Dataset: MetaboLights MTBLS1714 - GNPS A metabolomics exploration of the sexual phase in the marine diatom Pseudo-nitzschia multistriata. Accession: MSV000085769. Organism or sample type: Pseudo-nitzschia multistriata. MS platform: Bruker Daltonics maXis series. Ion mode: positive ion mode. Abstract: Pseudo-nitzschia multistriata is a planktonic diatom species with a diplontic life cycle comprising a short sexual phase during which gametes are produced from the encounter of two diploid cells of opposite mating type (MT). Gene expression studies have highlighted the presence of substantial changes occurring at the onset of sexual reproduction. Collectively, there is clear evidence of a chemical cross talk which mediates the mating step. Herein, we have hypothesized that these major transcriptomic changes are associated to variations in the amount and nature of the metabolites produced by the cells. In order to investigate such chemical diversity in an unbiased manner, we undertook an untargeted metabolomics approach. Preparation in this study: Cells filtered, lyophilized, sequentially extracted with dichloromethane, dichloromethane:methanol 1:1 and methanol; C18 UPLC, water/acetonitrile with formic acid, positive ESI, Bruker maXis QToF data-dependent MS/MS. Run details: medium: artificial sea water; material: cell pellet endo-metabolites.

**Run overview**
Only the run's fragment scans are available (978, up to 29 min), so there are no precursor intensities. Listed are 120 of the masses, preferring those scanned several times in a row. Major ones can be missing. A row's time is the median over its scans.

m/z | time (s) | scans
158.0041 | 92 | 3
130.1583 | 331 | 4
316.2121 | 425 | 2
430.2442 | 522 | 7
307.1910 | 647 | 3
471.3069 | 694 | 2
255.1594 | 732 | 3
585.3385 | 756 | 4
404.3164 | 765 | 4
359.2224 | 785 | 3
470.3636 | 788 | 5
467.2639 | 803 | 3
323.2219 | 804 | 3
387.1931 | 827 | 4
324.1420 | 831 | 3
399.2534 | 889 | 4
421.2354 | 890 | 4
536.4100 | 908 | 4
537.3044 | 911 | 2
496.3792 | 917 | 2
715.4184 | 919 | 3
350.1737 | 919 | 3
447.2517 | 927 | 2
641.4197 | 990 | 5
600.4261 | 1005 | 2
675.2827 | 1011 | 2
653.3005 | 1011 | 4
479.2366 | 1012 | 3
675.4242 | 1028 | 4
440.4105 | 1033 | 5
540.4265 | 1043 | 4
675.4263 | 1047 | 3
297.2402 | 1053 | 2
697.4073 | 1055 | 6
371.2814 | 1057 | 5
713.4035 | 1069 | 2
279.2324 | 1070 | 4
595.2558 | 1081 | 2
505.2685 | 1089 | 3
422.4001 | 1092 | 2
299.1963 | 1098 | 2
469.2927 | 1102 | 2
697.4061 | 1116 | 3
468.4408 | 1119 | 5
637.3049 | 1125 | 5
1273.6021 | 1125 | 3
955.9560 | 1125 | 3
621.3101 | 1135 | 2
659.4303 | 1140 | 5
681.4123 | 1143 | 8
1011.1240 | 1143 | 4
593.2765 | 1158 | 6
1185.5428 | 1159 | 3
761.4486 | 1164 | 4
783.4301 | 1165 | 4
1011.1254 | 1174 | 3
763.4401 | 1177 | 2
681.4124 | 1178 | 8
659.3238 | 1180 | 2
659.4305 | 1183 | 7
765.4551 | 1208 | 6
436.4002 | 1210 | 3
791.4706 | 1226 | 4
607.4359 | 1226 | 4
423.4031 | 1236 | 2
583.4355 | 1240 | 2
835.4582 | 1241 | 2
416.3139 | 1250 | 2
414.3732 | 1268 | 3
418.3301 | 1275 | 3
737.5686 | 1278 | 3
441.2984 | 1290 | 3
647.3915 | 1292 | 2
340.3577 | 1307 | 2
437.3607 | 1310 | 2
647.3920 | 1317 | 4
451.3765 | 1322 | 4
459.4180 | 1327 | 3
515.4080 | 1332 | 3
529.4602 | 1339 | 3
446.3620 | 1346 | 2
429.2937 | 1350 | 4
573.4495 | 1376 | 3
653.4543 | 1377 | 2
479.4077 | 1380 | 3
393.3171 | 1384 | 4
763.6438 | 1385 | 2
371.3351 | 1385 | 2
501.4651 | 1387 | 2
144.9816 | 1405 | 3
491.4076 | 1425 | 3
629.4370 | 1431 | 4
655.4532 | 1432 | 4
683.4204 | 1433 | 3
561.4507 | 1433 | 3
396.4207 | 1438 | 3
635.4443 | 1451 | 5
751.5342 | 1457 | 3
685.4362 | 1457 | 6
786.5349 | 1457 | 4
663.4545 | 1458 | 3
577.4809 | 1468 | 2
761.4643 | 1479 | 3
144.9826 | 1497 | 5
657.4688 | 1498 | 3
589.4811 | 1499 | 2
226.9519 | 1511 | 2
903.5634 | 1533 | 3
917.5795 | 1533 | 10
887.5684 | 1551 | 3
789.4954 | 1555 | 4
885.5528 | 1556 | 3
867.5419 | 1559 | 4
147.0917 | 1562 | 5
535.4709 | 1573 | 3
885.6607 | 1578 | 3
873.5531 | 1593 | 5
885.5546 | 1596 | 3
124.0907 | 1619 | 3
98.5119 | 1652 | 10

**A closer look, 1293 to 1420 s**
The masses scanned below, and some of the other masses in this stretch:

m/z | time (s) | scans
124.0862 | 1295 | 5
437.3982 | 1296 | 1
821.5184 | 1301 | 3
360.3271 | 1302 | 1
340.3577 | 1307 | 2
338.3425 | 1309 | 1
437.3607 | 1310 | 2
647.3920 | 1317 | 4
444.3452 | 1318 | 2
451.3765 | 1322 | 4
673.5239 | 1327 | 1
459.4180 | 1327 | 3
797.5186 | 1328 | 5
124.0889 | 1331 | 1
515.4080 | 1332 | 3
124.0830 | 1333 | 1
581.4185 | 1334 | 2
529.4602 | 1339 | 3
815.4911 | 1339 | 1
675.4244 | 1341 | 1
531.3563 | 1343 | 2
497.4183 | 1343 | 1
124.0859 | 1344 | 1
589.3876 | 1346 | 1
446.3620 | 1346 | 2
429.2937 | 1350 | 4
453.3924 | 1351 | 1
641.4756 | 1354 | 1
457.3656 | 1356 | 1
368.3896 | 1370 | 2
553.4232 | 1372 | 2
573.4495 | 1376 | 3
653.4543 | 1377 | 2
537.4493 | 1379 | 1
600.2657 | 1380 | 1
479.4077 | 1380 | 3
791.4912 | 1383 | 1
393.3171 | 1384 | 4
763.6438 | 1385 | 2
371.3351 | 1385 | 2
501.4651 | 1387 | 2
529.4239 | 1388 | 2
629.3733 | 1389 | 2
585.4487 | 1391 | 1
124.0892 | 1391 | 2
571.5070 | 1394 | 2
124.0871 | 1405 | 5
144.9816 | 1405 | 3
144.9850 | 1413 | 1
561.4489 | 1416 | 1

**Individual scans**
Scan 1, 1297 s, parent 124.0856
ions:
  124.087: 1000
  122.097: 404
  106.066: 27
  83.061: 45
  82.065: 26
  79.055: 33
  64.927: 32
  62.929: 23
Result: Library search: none. No formula scored well. Low-mass fragments fit 83.061 C4H7N2+, 82.065 C5H8N+, 79.055 C6H7+.

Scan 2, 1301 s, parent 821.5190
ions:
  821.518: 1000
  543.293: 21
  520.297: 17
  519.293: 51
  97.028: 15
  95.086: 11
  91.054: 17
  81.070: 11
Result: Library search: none. No formula scored well. Low-mass fragments fit 97.028 C5H5O2+, 95.086 C7H11+, 91.054 C7H7+, 81.070 C6H9+.

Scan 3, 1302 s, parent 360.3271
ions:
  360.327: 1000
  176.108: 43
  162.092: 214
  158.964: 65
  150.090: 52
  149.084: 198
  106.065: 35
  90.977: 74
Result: Tentative composition C24H42NO+. (p = 0.66).
Assigned peaks:
360.327 C24H42NO+ (precursor)
176.108 C11H14NO+ (C13H28 lost)
162.092 C10H12NO+ (C14H30 lost)
149.084 C9H11NO+•
106.065 C7H8N+

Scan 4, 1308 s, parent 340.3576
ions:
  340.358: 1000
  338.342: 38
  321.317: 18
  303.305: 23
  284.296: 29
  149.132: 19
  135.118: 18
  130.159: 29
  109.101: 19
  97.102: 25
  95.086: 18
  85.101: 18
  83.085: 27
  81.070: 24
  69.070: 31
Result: Likely formula C22H45NO ([M+H]+, ion C22H46NO+). (p = 0.96).
Assigned peaks:
340.358 C22H46NO+ (precursor)
284.296 C18H38NO+ (C4H8 lost)
149.132 C11H17+
135.118 C10H15+
130.159 C8H20N+
109.101 C8H13+
97.102 C7H13+
95.086 C7H11+
85.101 C6H13+
83.085 C6H11+
81.070 C6H9+
69.070 C5H9+
Chance of each structure for C22H45NO [M+H]+:
N,N-dibutyltetradecanamide, CCCCCCCCCCCCCC(=O)N(CCCC)CCCC 0.13
CCCCCCCCCCCCCC(=O)N(CC(C)C)CC(C)C (in silico) 0.03
other 0.84

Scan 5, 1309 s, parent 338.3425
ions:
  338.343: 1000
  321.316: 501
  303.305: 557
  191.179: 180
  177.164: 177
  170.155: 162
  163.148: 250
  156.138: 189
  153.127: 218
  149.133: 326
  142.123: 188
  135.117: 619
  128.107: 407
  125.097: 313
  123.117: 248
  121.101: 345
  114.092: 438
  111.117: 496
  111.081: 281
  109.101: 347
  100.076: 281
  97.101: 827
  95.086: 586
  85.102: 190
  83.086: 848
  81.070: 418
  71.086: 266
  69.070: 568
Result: Likely formula C22H43NO ([M+H]+, ion C22H44NO+). (p = 0.96). Class: Fatty Acyls.
Assigned peaks:
338.343 C22H44NO+ (precursor)
321.316 C22H41O+ (NH3 lost)
303.305 C22H39+ (H2O + NH3 lost)
177.164 C13H21+
170.155 C10H20NO+ (C12H24 lost)
163.148 C12H19+
156.138 C9H18NO+ (C13H26 lost)
153.127 C10H17O+ (C12H27N lost)
149.133 C11H17+
142.123 C8H16NO+ (C14H28 lost)
135.117 C10H15+
128.107 C7H14NO+
125.097 C8H13O+
123.117 C9H15+
121.101 C9H13+
114.092 C6H12NO+
111.117 C8H15+
111.081 C7H11O+
109.101 C8H13+
100.076 C5H10NO+
97.101 C7H13+
95.086 C7H11+
85.102 C6H13+
83.086 C6H11+
81.070 C6H9+
71.086 C5H11+
69.070 C5H9+

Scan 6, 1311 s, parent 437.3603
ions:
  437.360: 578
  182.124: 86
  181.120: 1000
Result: Likely formula C25H50O4 ([M+Na]+, ion C25H50NaO4+). (p = 0.76).
Assigned peaks:
437.360 C25H50NaO4+ (precursor)
181.120 C9H18NaO2+

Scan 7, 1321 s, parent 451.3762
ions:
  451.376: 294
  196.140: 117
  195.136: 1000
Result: Tentative composition C26H52NaO4+. (p = 0.53).
Assigned peaks:
451.376 C26H52NaO4+ (precursor)
195.136 C10H20NaO2+

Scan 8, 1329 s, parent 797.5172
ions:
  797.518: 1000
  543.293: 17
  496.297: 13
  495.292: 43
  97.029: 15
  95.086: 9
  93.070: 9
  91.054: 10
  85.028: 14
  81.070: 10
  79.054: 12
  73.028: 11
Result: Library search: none. No formula scored well. Low-mass fragments fit 97.029 C5H5O2+, 95.086 C7H11+, 93.070 C7H9+, 91.054 C7H7+, 85.028 C4H5O2+, 81.070 C6H9+, 79.054 C6H7+, 73.028 C3H5O2+.

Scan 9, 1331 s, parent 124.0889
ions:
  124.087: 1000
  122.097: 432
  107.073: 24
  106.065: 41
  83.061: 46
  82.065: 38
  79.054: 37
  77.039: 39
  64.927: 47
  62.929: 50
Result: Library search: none. No formula scored well. Low-mass fragments fit 83.061 C4H7N2+, 82.065 C5H8N+, 79.054 C6H7+, 77.039 C6H5+.

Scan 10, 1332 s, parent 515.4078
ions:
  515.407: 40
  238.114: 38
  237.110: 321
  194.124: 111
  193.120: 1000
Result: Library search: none. Ranked ion formulas (unconfirmed): C31H56NaO4+ 0.09.

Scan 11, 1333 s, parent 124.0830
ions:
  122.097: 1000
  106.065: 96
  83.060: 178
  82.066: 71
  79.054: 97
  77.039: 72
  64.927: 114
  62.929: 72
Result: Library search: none. No formula scored well.

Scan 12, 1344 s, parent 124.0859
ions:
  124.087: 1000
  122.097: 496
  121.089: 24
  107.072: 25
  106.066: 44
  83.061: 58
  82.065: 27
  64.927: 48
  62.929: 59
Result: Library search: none. No formula scored well. Low-mass fragments fit 83.061 C4H7N2+, 82.065 C5H8N+.

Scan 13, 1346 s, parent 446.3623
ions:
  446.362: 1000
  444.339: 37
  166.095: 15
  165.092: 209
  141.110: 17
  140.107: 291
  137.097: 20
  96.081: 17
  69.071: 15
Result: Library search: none. Ranked ion formulas (unconfirmed): C28H48NO3+ 0.88. If right, neutral C28H47NO3, [M+H]+. Under C28H48NO3+: assigned product ions: 165.092 C10H13O2+, 140.107 C8H14NO+, 137.097 C9H13O+, 96.081 C6H10N+, 69.071 C5H9+.

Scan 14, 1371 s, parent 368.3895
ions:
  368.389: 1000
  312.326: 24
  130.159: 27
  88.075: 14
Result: Likely formula C24H49NO ([M+H]+, ion C24H50NO+). (p = 0.99).
Assigned peaks:
368.389 C24H50NO+ (precursor)
312.326 C20H42NO+ (C4H8 lost)
130.159 C8H20N+
88.075 C4H10NO+
Chance of each structure for C24H49NO [M+H]+:
N,N-dibutylhexadecanamide, CCCCCCCCCCCCCCCC(=O)N(CCCC)CCCC 0.18
N-octylhexadecanamide, CCCCCCCCCCCCCCCC(=O)NCCCCCCCC 0.07
other 0.75

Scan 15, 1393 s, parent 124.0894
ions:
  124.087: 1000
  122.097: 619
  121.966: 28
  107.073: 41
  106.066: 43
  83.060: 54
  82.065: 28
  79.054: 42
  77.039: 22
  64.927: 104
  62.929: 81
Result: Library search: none. No formula scored well. Low-mass fragments fit 79.054 C6H7+.

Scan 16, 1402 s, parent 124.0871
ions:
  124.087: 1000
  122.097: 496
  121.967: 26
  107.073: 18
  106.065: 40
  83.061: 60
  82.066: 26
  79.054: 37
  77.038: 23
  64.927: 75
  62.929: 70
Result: Tentative composition C6H10N3+.

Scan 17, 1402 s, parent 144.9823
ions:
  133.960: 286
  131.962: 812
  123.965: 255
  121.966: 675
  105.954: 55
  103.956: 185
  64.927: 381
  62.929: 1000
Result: Likely inorganic or metal-containing ion. (p = 0.80)

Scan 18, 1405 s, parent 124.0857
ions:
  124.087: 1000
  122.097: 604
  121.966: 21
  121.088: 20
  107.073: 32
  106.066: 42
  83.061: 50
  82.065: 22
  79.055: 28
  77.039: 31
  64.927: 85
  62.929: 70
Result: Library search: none. No formula scored well. Low-mass fragments fit 83.061 C4H7N2+, 77.039 C6H5+.

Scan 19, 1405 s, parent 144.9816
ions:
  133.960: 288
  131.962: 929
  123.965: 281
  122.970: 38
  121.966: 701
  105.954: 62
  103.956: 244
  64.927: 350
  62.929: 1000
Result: Likely inorganic or metal-containing ion. (p = 0.80)

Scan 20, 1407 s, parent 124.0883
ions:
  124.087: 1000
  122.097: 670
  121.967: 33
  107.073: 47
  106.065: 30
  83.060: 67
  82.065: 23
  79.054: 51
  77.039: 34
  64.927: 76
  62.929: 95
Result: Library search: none. No formula scored well. Low-mass fragments fit 83.060 C4H7N2+, 79.054 C6H7+, 77.039 C6H5+.

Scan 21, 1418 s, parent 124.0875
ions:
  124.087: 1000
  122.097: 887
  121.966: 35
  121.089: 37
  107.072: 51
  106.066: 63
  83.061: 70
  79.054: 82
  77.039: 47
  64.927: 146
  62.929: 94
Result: Tentative composition C6H10N3+.

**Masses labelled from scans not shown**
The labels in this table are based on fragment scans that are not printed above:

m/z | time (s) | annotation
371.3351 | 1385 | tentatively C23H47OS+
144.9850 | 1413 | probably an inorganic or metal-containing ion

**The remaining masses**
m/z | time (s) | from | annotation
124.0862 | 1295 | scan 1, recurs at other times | no label (perhaps background, or a peak's tail)
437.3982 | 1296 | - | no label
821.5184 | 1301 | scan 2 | no label
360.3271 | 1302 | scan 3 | tentatively C24H42NO+
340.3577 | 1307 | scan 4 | probably C22H45NO [M+H]+
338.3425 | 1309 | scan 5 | probably C22H43NO [M+H]+
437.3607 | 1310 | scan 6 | probably C25H50O4 [M+Na]+
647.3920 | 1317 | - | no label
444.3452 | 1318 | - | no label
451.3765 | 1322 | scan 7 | tentatively C26H52NaO4+
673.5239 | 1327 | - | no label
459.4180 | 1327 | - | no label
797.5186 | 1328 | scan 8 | no label
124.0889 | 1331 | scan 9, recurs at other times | no label (perhaps background, or a peak's tail)
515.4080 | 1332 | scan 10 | no label
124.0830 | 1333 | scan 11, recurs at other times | no label (perhaps background, or a peak's tail)
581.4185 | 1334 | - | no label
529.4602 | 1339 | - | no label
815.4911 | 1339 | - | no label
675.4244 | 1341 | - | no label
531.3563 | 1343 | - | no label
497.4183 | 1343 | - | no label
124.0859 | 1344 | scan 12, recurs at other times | no label (perhaps background, or a peak's tail)
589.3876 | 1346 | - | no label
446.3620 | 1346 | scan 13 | no label
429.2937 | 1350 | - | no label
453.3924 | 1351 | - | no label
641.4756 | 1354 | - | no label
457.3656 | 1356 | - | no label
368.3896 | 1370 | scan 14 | probably C24H49NO [M+H]+
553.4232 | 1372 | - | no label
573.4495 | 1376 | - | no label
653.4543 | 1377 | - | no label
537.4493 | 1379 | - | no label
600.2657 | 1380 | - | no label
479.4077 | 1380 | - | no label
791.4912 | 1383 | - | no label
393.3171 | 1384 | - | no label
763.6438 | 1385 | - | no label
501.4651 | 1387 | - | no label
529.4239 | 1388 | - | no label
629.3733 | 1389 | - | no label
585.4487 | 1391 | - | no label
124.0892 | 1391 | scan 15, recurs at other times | no label (perhaps background, or a peak's tail)
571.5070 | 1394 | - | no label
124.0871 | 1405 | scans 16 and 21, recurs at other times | tentatively C6H10N3+ (perhaps background, or a peak's tail)
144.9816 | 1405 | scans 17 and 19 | probably an inorganic or metal-containing ion
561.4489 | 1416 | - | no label